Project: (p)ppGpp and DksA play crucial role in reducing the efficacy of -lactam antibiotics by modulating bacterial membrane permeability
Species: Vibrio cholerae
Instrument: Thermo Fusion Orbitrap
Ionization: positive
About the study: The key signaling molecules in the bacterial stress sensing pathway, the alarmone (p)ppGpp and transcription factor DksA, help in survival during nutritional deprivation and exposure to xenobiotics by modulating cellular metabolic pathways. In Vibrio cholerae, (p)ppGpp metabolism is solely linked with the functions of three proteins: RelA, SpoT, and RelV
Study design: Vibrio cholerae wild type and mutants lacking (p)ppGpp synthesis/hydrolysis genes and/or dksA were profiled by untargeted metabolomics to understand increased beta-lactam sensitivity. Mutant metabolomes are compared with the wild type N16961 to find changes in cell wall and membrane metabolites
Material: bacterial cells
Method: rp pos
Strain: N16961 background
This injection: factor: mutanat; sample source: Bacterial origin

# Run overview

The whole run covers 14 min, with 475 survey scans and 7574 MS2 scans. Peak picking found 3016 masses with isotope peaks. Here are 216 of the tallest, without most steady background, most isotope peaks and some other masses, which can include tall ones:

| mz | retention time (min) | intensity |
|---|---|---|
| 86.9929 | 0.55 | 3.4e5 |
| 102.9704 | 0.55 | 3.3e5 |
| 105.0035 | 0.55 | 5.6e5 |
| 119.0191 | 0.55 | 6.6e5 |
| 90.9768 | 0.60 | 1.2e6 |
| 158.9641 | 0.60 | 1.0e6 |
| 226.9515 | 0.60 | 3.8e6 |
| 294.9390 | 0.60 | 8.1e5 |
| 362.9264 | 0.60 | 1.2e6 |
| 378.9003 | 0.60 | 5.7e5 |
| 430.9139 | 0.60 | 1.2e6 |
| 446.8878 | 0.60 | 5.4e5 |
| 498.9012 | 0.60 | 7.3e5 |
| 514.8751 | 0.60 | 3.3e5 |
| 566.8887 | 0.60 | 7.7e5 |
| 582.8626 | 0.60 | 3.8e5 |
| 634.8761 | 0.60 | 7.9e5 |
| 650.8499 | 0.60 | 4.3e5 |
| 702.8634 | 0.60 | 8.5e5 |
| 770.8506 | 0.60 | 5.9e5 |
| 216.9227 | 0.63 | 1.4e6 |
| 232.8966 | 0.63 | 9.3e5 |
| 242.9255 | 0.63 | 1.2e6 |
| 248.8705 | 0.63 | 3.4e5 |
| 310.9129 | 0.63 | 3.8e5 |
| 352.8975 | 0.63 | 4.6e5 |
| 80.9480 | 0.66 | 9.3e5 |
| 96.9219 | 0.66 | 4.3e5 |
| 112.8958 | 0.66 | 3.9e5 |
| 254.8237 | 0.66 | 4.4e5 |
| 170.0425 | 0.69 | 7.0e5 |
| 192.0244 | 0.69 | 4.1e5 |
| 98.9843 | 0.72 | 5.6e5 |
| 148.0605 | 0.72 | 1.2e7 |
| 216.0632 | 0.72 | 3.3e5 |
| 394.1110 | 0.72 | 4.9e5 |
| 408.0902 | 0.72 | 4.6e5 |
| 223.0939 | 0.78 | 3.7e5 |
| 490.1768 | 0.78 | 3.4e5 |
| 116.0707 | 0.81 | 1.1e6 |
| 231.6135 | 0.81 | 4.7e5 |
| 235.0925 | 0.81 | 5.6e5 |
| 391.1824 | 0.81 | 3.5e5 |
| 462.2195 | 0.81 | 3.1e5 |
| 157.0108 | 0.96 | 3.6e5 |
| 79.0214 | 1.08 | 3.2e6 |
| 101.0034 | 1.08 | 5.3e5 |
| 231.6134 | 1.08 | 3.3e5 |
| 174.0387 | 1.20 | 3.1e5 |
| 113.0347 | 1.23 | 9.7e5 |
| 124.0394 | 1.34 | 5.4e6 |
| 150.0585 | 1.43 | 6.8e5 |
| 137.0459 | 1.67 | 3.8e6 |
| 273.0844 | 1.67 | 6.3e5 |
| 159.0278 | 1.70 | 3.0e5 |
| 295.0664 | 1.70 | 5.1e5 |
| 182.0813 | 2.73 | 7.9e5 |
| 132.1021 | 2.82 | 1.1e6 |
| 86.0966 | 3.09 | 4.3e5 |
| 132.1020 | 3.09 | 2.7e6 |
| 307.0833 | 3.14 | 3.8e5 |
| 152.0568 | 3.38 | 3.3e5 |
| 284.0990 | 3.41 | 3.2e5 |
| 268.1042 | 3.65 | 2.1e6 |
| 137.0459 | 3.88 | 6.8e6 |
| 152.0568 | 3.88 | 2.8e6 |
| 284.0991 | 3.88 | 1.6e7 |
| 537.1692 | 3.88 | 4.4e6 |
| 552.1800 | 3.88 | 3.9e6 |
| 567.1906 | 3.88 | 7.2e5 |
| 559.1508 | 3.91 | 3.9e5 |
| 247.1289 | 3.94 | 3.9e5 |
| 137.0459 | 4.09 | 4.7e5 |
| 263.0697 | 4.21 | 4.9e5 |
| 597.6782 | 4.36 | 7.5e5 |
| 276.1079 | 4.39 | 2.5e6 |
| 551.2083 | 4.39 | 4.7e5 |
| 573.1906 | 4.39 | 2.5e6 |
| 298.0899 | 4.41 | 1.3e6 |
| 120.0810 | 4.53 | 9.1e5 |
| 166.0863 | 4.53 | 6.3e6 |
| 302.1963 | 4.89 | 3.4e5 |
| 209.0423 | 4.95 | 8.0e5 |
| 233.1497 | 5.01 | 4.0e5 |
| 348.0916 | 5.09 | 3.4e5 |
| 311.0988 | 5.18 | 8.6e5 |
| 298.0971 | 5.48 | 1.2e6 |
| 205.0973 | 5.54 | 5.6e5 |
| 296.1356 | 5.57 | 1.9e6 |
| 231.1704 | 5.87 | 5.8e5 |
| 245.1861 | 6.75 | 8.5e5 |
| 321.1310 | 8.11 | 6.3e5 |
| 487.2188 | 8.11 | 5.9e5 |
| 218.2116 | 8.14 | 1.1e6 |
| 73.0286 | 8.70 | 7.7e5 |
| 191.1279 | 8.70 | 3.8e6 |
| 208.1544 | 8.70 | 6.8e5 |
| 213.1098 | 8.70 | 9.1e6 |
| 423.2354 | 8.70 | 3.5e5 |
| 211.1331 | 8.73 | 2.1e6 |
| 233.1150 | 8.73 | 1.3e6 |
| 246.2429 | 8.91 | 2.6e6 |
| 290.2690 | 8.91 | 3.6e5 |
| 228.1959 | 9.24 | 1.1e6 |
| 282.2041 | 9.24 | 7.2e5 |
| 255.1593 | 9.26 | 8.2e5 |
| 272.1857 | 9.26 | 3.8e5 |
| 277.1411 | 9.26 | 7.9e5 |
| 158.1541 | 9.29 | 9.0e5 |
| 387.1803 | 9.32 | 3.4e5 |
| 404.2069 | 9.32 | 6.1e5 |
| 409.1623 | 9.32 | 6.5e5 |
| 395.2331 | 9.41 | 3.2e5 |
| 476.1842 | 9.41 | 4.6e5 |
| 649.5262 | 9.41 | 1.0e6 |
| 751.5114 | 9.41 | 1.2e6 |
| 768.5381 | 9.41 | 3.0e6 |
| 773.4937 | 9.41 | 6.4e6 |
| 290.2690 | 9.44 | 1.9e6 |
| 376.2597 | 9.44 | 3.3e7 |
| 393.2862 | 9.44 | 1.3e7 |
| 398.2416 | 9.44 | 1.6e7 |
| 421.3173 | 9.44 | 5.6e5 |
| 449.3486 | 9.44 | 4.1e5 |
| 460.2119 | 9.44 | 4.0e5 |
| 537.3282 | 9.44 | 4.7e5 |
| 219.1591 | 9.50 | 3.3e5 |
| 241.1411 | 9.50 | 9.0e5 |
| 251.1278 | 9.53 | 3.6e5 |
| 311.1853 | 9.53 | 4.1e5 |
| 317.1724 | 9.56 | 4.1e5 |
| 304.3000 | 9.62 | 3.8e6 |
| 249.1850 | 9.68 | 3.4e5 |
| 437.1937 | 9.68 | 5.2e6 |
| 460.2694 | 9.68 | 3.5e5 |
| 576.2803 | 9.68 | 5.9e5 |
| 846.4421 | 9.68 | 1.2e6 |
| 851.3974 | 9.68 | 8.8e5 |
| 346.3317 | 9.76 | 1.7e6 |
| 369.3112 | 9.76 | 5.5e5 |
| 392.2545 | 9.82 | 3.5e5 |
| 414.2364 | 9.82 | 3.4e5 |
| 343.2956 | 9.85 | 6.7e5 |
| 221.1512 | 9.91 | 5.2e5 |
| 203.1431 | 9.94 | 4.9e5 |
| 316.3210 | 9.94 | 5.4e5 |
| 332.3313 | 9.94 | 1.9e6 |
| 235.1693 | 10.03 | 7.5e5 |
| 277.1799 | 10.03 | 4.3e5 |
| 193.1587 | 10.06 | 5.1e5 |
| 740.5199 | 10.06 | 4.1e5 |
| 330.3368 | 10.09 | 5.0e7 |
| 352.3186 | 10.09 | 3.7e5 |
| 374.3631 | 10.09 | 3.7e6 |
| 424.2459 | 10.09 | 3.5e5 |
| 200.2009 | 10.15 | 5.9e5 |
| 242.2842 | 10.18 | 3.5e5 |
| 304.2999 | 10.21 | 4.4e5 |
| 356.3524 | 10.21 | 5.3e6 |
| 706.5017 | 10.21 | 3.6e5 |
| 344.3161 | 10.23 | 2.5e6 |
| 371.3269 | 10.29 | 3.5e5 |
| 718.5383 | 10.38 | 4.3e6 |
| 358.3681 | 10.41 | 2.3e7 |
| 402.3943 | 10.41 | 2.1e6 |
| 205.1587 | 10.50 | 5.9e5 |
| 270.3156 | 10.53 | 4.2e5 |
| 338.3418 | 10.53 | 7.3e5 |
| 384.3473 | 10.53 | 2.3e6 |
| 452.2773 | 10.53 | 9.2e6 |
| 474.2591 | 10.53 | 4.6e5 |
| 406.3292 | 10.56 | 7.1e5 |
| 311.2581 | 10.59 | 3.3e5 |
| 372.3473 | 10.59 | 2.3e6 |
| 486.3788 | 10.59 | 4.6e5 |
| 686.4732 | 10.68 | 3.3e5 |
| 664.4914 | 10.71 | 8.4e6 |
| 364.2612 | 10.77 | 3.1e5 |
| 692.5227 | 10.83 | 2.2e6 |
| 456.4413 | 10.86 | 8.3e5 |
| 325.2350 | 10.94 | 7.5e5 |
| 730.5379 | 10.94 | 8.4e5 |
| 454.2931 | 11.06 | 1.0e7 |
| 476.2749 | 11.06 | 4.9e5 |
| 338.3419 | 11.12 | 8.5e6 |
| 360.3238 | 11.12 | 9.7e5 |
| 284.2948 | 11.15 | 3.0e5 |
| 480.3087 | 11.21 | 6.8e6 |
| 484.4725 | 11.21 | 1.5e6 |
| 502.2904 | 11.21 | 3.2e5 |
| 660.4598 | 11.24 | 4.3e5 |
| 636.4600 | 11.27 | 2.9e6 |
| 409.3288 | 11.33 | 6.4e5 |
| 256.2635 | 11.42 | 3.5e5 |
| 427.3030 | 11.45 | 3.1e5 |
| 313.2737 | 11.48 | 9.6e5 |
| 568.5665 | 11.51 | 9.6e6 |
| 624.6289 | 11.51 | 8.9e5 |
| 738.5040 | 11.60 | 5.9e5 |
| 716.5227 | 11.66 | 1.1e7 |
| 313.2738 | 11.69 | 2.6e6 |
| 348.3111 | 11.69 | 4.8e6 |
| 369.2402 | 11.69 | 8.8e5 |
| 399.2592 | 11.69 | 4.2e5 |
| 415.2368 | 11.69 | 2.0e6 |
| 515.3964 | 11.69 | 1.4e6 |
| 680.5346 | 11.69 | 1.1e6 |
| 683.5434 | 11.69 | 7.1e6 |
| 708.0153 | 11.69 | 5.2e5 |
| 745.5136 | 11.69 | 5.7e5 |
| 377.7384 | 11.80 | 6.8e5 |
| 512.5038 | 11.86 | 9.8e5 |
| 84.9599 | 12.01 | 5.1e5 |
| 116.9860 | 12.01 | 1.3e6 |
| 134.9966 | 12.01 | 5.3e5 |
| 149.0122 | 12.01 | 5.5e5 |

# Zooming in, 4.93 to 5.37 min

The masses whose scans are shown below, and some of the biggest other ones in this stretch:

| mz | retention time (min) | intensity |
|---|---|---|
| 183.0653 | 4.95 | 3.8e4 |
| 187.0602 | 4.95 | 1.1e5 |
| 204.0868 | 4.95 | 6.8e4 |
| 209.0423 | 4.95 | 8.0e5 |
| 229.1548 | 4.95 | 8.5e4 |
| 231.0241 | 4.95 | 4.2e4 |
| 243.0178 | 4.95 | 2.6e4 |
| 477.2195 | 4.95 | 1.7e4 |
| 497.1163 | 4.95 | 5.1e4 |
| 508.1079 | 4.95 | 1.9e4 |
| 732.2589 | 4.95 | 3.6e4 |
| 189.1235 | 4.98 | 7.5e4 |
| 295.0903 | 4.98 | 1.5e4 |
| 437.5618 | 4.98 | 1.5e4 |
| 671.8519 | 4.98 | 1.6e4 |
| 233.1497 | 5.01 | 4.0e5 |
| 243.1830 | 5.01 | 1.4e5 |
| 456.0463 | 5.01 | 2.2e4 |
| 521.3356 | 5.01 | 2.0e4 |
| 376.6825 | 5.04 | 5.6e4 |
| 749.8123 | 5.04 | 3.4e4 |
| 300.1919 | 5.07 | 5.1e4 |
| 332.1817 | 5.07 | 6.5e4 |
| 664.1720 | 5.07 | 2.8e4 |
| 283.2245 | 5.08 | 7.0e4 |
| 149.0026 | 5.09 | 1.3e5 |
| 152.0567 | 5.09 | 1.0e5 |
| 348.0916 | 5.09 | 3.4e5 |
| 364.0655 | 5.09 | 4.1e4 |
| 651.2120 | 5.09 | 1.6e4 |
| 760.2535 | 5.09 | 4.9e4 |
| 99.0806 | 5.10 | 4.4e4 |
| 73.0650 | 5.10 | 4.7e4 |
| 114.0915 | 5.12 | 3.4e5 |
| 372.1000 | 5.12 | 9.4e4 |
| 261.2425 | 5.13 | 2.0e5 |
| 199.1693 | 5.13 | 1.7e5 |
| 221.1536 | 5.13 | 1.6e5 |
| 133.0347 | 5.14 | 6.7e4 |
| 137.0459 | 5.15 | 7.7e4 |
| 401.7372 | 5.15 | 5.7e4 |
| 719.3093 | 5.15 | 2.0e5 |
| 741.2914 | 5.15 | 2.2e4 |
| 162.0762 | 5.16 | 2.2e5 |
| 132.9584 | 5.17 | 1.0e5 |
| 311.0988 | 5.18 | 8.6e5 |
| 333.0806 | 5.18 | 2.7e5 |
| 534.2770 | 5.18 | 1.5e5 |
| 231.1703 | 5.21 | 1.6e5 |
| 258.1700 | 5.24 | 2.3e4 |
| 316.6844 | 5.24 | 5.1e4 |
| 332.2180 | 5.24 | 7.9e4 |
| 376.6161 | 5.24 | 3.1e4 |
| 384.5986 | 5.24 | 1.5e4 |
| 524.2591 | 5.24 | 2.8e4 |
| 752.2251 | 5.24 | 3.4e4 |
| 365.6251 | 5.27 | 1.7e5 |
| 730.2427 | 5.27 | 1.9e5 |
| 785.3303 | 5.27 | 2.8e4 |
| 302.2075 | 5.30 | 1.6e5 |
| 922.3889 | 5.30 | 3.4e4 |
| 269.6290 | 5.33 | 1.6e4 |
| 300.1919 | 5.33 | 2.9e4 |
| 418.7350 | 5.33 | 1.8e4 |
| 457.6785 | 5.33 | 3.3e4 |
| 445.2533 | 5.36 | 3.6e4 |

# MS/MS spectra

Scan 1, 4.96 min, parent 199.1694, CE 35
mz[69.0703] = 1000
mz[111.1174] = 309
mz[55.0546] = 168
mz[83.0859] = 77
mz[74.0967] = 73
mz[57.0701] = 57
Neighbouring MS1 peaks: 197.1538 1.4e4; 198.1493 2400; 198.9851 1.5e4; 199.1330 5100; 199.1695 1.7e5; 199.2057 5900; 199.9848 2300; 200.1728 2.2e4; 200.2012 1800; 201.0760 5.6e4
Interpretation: Likely formula C12H22O2 ([M+H]+, ion C12H23O2+).
Peak formulas, by exact mass: 55.0546: C4H7+; 57.0701: C4H9+; 69.0703: C5H9+; 83.0859: C6H11+; 111.1174: C8H15+ loss of C4H8O2

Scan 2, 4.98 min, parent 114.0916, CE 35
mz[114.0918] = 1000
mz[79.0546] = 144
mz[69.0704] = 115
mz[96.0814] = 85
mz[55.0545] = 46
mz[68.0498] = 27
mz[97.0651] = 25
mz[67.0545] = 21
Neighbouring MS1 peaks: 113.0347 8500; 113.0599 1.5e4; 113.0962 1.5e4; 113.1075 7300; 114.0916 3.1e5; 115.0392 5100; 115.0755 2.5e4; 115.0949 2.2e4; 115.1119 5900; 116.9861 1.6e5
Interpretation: Ion formula C6H12NO+; adduct and structure open.
Peak formulas, by exact mass: 55.0545: C4H7+ loss of C2H5NO; 67.0545: C5H7+ loss of CH5NO; 68.0498: C4H6N+ loss of C2H6O; 69.0704: C5H9+ loss of CH3NO; 79.0546: C6H7+ loss of H2O + NH3; 96.0814: C6H10N+ loss of H2O; 97.0651: C6H9O+ loss of NH3; 114.0918: C6H12NO+ precursor

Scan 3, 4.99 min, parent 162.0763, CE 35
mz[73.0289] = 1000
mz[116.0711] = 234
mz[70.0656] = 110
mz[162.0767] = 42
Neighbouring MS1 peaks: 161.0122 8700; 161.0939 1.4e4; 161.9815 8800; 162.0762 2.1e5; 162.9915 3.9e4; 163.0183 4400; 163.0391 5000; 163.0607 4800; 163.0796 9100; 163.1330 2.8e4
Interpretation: Ion formula C6H12NO4+; adduct and structure open.
Peak formulas, by exact mass: 70.0656: C4H8N+ loss of C2H4O4; 73.0289: C3H5O2+ loss of C3H7NO2; 116.0711: C5H10NO2+ loss of CH2O2; 162.0767: C6H12NO4+ precursor

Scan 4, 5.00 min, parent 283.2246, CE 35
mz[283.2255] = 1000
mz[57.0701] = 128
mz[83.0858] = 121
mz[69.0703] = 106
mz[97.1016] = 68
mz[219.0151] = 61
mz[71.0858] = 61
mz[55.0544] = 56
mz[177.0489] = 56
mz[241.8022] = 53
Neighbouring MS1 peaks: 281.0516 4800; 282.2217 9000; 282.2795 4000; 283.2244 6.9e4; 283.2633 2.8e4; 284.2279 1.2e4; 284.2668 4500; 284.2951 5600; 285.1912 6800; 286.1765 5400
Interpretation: Likely formula C15H32O3 ([M+Na]+, ion C15H32NaO3+). Class: Organooxygen compounds. Another ion of the same compound would help confirm this.
Peak formulas, by exact mass: 55.0544: C4H7+; 57.0701: C4H9+; 69.0703: C5H9+; 71.0858: C5H11+; 83.0858: C6H11+; 97.1016: C7H13+; 283.2255: C15H32NaO3+ precursor

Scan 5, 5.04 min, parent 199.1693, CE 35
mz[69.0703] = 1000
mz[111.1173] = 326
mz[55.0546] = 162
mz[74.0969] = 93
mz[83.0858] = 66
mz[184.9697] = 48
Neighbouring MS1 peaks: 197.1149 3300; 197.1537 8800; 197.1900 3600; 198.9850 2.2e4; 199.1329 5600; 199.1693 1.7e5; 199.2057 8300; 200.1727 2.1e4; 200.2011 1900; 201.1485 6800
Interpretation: Likely formula C12H22O2 ([M+H]+, ion C12H23O2+).
Peak formulas, by exact mass: 55.0546: C4H7+; 69.0703: C5H9+; 83.0858: C6H11+; 111.1173: C8H15+ loss of C4H8O2

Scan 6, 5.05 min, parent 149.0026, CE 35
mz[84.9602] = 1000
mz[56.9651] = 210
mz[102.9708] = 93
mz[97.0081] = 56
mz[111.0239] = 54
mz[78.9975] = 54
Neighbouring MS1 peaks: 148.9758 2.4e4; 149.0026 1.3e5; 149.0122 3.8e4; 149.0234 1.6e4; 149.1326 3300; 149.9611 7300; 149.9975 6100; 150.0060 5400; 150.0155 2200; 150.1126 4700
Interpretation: Reads as calcium adduct ion (CaC5H5N2O+).

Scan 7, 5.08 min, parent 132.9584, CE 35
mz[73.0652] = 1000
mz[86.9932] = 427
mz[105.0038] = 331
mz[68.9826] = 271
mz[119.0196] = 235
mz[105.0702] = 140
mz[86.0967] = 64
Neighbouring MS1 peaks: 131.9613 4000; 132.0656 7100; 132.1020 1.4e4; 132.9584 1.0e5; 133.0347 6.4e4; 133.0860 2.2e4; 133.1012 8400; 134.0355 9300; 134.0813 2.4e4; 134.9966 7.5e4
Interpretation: No confident match or formula.

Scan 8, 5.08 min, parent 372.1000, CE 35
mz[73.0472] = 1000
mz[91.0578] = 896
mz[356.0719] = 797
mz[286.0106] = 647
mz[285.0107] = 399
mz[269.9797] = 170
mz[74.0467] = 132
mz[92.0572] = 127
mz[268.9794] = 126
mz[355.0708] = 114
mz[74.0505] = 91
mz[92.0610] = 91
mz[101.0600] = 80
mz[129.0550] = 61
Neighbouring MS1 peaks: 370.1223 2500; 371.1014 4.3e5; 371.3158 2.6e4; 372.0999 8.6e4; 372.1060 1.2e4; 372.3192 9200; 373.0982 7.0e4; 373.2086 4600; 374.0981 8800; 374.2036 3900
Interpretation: By mass alone: 129.0550 C6H9O3+, 101.0600 C5H9O2+.

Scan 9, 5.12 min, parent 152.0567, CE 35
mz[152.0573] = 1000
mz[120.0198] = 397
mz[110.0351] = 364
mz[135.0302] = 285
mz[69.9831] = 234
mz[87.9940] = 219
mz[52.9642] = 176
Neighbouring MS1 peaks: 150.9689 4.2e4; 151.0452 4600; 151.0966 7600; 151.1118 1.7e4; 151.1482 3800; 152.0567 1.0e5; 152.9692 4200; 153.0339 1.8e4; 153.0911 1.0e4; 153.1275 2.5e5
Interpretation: Ion formula C5H6N5O+; adduct and structure open.

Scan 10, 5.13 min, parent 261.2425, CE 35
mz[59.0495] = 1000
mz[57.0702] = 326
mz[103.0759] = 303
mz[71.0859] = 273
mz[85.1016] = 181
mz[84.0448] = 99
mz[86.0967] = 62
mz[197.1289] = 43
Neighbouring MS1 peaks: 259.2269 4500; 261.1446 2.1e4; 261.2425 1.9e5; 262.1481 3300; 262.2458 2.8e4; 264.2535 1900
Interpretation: Likely formula C15H32O3 ([M+H]+, ion C15H33O3+).
Peak formulas, by exact mass: 57.0702: C4H9+; 59.0495: C3H7O+; 71.0859: C5H11+; 85.1016: C6H13+; 103.0759: C5H11O2+
Structure candidates for C15H32O3 [M+H]+, most likely first: 1-[2-(2-methoxyethoxy)ethoxy]decane, CCCCCCCCCCOCCOCCOC, p=0.45; none of these, p=0.55

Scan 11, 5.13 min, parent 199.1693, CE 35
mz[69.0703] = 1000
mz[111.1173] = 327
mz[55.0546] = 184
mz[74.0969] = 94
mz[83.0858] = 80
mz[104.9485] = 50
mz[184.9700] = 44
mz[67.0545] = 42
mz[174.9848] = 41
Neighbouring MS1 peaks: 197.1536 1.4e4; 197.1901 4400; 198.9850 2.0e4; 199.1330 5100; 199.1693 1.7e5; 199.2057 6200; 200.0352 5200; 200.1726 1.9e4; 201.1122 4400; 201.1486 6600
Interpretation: Ion formula C12H23O2+; adduct and structure open.
Peak formulas, by exact mass: 55.0546: C4H7+; 67.0545: C5H7+; 69.0703: C5H9+; 83.0858: C6H11+; 111.1173: C8H15+ loss of C4H8O2

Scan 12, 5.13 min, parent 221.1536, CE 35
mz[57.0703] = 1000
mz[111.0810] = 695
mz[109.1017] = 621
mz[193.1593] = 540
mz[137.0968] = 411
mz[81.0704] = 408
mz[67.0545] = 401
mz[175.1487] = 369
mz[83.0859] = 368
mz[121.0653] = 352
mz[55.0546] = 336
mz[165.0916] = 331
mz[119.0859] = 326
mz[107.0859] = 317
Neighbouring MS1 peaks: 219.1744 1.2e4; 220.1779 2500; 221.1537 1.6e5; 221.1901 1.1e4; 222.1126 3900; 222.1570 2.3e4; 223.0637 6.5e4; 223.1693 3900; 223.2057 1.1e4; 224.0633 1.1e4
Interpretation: Ion formula C14H21O2+; adduct and structure open.
Peak formulas, by exact mass: 55.0546: C4H7+; 57.0703: C4H9+; 67.0545: C5H7+; 81.0704: C6H9+; 83.0859: C6H11+; 107.0859: C8H11+; 109.1017: C8H13+; 111.0810: C7H11O+; 119.0859: C9H11+; 121.0653: C8H9O+; 137.0968: C9H13O+ loss of C5H8O; 165.0916: C10H13O2+ loss of C4H8; 175.1487: C13H19+ loss of CH2O2; 193.1593: C13H21O+ loss of CO

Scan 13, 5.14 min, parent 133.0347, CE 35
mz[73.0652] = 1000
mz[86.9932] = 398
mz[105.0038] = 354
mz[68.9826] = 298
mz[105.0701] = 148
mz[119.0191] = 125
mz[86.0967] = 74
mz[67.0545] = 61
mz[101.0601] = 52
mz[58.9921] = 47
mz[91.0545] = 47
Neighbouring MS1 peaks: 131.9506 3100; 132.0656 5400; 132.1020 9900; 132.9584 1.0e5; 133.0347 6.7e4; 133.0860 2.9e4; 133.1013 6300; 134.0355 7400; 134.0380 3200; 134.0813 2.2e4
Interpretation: Reads as magnesium adduct ion (MgC3H9O4+). The spectrum may be mixed.

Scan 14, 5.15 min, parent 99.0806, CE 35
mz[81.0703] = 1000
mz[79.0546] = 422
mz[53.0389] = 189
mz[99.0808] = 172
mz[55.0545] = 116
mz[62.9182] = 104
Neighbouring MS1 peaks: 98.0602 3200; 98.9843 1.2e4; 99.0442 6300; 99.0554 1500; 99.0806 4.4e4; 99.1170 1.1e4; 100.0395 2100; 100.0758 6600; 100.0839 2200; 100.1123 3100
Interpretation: Likely formula C6H10O ([M+H]+, ion C6H11O+).
Peak formulas, by exact mass: 53.0389: C4H5+ loss of C2H6O; 55.0545: C4H7+ loss of C2H4O; 81.0703: C6H9+ loss of H2O; 99.0808: C6H11O+ precursor
Structure candidates for C6H10O [M+H]+, most likely first: Cyclohexanone, O=C1CCCCC1, p=0.21; 3-methylcyclopentanone, CC1CCC(=O)C1, p=0.08; 4-hexen-3-one, CC=CC(=O)CC, p=0.07; none of these, p=0.64

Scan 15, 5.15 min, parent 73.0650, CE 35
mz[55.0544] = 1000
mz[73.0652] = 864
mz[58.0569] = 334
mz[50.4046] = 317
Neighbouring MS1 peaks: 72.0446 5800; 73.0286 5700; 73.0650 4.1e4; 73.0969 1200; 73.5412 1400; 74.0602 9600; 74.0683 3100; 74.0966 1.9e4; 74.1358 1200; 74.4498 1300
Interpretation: Ion formula C4H9O+; adduct and structure open. This scan alone may not settle the call.
Peak formulas, by exact mass: 55.0544: C4H7+ loss of H2O; 73.0652: C4H9O+ precursor
Structure candidates for C4H8O [M+H]+, most likely first: 2-methylpropanal, CC(C)C=O, p=0.13; Butanone, CCC(C)=O, p=0.07; none of these, p=0.80

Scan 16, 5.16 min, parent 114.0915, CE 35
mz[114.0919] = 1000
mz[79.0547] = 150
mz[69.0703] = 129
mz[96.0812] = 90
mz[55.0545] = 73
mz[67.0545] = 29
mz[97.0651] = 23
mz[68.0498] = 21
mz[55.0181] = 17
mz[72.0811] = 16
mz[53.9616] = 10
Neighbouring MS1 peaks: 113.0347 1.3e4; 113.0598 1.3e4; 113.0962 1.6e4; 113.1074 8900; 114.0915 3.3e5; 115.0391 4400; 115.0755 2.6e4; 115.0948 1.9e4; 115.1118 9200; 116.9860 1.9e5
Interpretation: Ion formula C6H12NO+; adduct and structure open.
Peak formulas, by exact mass: 55.0181: C3H3O+ loss of C3H9N; 55.0545: C4H7+ loss of C2H5NO; 67.0545: C5H7+ loss of CH5NO; 68.0498: C4H6N+ loss of C2H6O; 69.0703: C5H9+ loss of CH3NO; 72.0811: C4H10N+ loss of C2H2O; 79.0547: C6H7+ loss of H2O + NH3; 96.0812: C6H10N+ loss of H2O; 97.0651: C6H9O+ loss of NH3; 114.0919: C6H12NO+ precursor

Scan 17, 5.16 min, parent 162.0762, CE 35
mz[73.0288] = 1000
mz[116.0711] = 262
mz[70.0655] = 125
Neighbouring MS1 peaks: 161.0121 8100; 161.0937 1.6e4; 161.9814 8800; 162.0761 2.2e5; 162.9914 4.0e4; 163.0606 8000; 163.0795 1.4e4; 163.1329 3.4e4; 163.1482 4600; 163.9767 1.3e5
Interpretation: Ion formula C6H12NO4+; adduct and structure open.
Peak formulas, by exact mass: 70.0655: C4H8N+ loss of C2H4O4; 73.0288: C3H5O2+ loss of C3H7NO2; 116.0711: C5H10NO2+ loss of CH2O2

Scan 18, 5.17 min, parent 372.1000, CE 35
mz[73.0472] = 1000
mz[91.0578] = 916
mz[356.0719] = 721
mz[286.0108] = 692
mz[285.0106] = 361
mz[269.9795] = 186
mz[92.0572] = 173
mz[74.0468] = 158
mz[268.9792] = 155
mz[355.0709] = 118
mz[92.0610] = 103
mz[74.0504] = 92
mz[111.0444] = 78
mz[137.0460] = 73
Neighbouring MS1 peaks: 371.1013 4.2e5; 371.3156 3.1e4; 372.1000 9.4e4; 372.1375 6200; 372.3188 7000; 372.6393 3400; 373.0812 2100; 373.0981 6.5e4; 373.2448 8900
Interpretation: By mass alone: 137.0460 C5H5N4O+, 111.0444 C6H7O2+.

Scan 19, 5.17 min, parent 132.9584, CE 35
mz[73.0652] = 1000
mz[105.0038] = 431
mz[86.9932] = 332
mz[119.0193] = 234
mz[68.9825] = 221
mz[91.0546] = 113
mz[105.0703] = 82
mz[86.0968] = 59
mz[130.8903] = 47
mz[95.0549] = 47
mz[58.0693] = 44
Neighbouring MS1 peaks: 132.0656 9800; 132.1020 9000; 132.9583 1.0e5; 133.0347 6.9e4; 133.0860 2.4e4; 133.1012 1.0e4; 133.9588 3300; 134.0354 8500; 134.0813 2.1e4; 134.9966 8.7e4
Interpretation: No annotation. The spectrum may be mixed.

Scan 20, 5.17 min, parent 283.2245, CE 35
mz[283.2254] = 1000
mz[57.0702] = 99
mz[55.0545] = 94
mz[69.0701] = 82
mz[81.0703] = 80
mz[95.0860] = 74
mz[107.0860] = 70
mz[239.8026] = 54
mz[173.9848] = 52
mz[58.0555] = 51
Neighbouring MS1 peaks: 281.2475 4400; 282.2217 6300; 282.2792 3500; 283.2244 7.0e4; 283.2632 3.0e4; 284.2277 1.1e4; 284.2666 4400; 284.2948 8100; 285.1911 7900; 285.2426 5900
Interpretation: Likely formula C15H32O3 ([M+Na]+, ion C15H32NaO3+). Another ion of the same compound would help confirm this.
Peak formulas, by exact mass: 55.0545: C4H7+; 57.0702: C4H9+; 69.0701: C5H9+; 81.0703: C6H9+; 95.0860: C7H11+; 107.0860: C8H11+; 283.2254: C15H32NaO3+ precursor

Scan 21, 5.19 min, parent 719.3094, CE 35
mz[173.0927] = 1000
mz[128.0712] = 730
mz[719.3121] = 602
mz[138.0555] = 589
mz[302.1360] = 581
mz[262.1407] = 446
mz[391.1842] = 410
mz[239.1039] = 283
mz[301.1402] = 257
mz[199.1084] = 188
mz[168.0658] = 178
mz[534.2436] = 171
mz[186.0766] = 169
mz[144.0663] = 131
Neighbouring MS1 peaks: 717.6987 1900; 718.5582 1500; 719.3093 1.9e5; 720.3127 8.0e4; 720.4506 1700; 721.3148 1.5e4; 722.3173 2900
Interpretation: Likely formula C29H46N6O15 ([M+H]+, ion C29H47N6O15+).
Peak formulas, by exact mass: 128.0712: C6H10NO2+; 138.0555: C7H8NO2+; 144.0663: C6H10NO3+; 168.0658: C8H10NO3+; 173.0927: C7H13N2O3+; 186.0766: C8H12NO4+; 199.1084: C9H15N2O3+; 239.1039: C11H15N2O4+; 262.1407: C10H20N3O5+; 301.1402: C13H21N2O6+; 302.1360: C12H20N3O6+; 719.3121: C29H47N6O15+ precursor
Structure candidates, most likely first: CC(=O)NC1C(O)OC(CO)C(O)C1OC(C)C(=O)NC(C)C(=O)NC(CCC(=O)NC(CCCC(N)C(=O)O)C(=O)NC(C)C(=O)O)C(=O)O as [M+H-H2O]+, p=0.06; CC(=O)NC1C2OCC(O2)C(O)C1OC(C)C(=O)NC(C)C(=O)NC(CCC(=O)NC(CCCC(N)C(=O)O)C(=O)NC(C)C(=O)O)C(=O)O as [M+H]+ (in silico), p=0.06; CC(=O)NC1C2OCC(O2)C(O)C1OC(C)C(=O)NC(C)C(=O)NC(CCC(=O)O)C(=O)NC(CCCC(N)C(=O)O)C(=O)NC(C)C(=O)O as [M+H]+, p=0.03; none of these, p=0.85

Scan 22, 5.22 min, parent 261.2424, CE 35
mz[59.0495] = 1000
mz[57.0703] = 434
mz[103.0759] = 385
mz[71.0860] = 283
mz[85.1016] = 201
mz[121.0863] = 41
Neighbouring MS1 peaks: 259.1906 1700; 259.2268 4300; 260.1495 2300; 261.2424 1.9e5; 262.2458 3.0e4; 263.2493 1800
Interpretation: Likely formula C15H32O3 ([M+H]+, ion C15H33O3+).
Peak formulas, by exact mass: 57.0703: C4H9+; 59.0495: C3H7O+; 71.0860: C5H11+; 85.1016: C6H13+; 103.0759: C5H11O2+; 121.0863: C5H13O3+
Structure candidates for C15H32O3 [M+H]+, most likely first: 1-[2-(2-methoxyethoxy)ethoxy]decane, CCCCCCCCCCOCCOCCOC, p=0.45; none of these, p=0.55

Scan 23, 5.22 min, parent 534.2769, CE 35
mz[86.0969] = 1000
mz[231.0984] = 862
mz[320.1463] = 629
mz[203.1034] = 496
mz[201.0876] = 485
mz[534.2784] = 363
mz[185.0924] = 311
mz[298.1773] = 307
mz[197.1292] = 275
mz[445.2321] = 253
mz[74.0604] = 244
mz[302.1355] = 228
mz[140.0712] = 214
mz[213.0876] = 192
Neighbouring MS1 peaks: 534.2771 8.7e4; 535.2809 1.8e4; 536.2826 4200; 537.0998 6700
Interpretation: Likely formula C22H39N5O10 ([M+H]+, ion C22H40N5O10+).
Peak formulas, by exact mass: 74.0604: C3H8NO+; 86.0969: C5H12N+; 140.0712: C7H10NO2+; 185.0924: C8H13N2O3+; 197.1292: C10H17N2O2+; 201.0876: C8H13N2O4+; 203.1034: C8H15N2O4+; 213.0876: C9H13N2O4+; 231.0984: C9H15N2O5+; 298.1773: C14H24N3O4+; 302.1355: C12H20N3O6+; 320.1463: C12H22N3O7+; 445.2321: C19H33N4O8+ loss of C3H7NO2; 534.2784: C22H40N5O10+ precursor

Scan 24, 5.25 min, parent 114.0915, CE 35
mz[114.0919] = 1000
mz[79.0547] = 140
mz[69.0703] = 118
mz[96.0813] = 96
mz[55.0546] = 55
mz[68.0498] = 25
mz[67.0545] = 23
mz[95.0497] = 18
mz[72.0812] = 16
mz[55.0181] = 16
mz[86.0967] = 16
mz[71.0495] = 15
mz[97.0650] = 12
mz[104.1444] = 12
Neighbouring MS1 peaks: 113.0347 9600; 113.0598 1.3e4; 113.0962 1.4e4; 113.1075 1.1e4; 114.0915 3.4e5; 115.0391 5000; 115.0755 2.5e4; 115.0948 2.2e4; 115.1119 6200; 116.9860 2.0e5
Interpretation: Ion formula C6H12NO+; adduct and structure open.
Peak formulas, by exact mass: 55.0181: C3H3O+ loss of C3H9N; 55.0546: C4H7+ loss of C2H5NO; 67.0545: C5H7+ loss of CH5NO; 68.0498: C4H6N+ loss of C2H6O; 69.0703: C5H9+ loss of CH3NO; 71.0495: C4H7O+ loss of C2H5N; 72.0812: C4H10N+ loss of C2H2O; 79.0547: C6H7+ loss of H2O + NH3; 86.0967: C5H12N+ loss of CO; 96.0813: C6H10N+ loss of H2O; 97.0650: C6H9O+ loss of NH3; 114.0919: C6H12NO+ precursor

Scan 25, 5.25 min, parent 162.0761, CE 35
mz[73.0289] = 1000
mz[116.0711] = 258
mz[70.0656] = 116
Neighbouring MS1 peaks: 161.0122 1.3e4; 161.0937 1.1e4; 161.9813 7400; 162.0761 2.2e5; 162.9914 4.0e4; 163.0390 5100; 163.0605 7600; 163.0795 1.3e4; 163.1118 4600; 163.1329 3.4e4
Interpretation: Ion formula C6H12NO4+; adduct and structure open.
Peak formulas, by exact mass: 70.0656: C4H8N+ loss of C2H4O4; 73.0289: C3H5O2+ loss of C3H7NO2; 116.0711: C5H10NO2+ loss of CH2O2

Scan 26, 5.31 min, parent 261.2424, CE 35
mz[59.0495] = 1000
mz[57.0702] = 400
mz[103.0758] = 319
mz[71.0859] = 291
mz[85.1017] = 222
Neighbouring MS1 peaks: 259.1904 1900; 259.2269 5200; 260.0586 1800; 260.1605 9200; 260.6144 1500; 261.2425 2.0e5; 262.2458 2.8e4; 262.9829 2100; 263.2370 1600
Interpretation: Likely formula C15H32O3 ([M+H]+, ion C15H33O3+).
Peak formulas, by exact mass: 57.0702: C4H9+; 59.0495: C3H7O+; 71.0859: C5H11+; 85.1017: C6H13+; 103.0758: C5H11O2+
Structure candidates for C15H32O3 [M+H]+, most likely first: 1-[2-(2-methoxyethoxy)ethoxy]decane, CCCCCCCCCCOCCOCCOC, p=0.45; none of these, p=0.55

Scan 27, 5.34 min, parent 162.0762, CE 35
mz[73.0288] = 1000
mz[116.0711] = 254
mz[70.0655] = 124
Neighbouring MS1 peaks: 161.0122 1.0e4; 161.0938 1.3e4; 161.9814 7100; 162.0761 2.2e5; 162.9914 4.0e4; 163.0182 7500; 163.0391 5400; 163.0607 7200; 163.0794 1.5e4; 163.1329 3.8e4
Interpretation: Ion formula C6H12NO4+; adduct and structure open.
Peak formulas, by exact mass: 70.0655: C4H8N+ loss of C2H4O4; 73.0288: C3H5O2+ loss of C3H7NO2; 116.0711: C5H10NO2+ loss of CH2O2

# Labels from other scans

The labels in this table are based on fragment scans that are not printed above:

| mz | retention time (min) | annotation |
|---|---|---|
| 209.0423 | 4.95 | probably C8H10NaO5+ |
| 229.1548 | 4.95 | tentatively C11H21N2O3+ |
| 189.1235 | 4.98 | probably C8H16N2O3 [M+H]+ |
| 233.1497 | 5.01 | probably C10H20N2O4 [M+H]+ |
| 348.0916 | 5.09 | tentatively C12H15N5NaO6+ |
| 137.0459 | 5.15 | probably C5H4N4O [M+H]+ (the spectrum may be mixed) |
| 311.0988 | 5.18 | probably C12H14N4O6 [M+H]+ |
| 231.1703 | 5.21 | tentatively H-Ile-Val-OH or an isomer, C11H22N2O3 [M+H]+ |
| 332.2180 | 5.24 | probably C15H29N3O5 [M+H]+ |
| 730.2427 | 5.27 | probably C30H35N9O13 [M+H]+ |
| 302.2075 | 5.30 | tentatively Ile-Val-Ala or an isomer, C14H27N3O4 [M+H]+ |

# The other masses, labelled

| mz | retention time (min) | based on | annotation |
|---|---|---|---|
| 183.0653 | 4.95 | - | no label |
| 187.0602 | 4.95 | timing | probably [M+H]+ of the molecule that gives 209.0423 (C8H10O5) |
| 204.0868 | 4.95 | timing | probably [M+NH4]+ of the molecule that gives 209.0423 (C8H10O5) |
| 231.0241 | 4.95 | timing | probably [M+2Na-H]+ of the molecule that gives 209.0423 (C8H10O5) |
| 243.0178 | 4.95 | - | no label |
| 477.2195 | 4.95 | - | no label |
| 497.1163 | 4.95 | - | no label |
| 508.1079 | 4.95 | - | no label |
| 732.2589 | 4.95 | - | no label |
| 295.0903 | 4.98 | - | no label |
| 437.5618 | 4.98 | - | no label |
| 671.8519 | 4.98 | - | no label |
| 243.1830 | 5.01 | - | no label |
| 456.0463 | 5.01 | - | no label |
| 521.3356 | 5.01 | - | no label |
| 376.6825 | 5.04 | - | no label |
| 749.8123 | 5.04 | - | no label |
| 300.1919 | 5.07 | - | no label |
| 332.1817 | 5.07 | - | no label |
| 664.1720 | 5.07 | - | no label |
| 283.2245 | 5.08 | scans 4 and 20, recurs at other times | probably C15H32O3 [M+Na]+ (perhaps background, or a peak's tail) |
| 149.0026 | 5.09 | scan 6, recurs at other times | probably a calcium adduct ion (perhaps background, or a peak's tail) |
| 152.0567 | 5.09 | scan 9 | probably C5H6N5O+ |
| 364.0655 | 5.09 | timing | probably [M+K]+ of the molecule that gives 348.0916 (tentatively C12H15N5O6) |
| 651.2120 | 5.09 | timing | probably [2M+H]+ of the molecule that gives 348.0916 (tentatively C12H15N5O6) |
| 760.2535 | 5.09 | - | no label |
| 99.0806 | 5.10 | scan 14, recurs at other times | probably C6H10O [M+H]+ (perhaps background, or a peak's tail) |
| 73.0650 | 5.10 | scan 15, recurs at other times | probably C4H9O+ (perhaps background, or a peak's tail) |
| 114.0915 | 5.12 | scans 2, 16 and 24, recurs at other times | C6H12NO+ (perhaps background, or a peak's tail) |
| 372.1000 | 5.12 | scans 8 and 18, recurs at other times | no label (perhaps background, or a peak's tail) |
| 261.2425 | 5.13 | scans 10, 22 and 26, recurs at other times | probably C15H32O3 [M+H]+ (perhaps background, or a peak's tail) |
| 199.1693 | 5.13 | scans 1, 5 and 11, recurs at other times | probably C12H22O2 [M+H]+ (perhaps background, or a peak's tail) |
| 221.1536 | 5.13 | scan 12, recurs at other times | C14H21O2+ (perhaps background, or a peak's tail) |
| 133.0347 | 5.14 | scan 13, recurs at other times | probably a magnesium adduct ion (perhaps background, or a peak's tail) |
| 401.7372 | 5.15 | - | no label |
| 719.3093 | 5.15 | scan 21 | probably C29H46N6O15 [M+H]+ |
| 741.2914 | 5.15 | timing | probably [M+Na]+ of the molecule that gives 719.3093 (C29H46N6O15) |
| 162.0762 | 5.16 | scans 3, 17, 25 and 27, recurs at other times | C6H12NO4+ (perhaps background, or a peak's tail) |
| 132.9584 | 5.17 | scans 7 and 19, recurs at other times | no label (perhaps background, or a peak's tail) |
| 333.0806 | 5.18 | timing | probably [M+Na]+ of the molecule that gives 311.0988 (C12H14N4O6) |
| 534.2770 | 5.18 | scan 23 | probably C22H39N5O10 [M+H]+ |
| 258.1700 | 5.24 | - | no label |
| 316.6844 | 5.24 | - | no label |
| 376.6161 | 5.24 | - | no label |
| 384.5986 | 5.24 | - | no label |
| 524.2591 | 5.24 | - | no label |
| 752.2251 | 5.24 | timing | probably [M+Na]+ of the molecule that gives 730.2427 (C30H35N9O13) |
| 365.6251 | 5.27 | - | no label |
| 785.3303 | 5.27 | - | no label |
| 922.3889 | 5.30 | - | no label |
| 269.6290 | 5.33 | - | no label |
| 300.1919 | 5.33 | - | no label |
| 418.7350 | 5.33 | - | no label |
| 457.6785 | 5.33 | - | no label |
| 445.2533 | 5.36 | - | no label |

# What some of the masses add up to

- At 4.95 min, 4 masses probably come from one molecule, C8H10O5: 209.0423 [M+Na]+, 187.0602 [M+H]+, 204.0868 [M+NH4]+ and 231.0241 [M+2Na-H]+.
- At 5.09 min, 3 masses probably come from one molecule, C12H15N5O6: 348.0916 [M+Na]+, 364.0655 [M+K]+ and 651.2120 [2M+H]+.
- At 5.15 min, 2 masses probably come from one molecule, C29H46N6O15: 719.3093 [M+H]+ and 741.2914 [M+Na]+.
- At 5.18 min, 2 masses probably come from one molecule, C12H14N4O6: 311.0988 [M+H]+ and 333.0806 [M+Na]+.
- At 5.27 min, 2 masses probably come from one molecule, C30H35N9O13: 730.2427 [M+H]+ and 752.2251 [M+Na]+.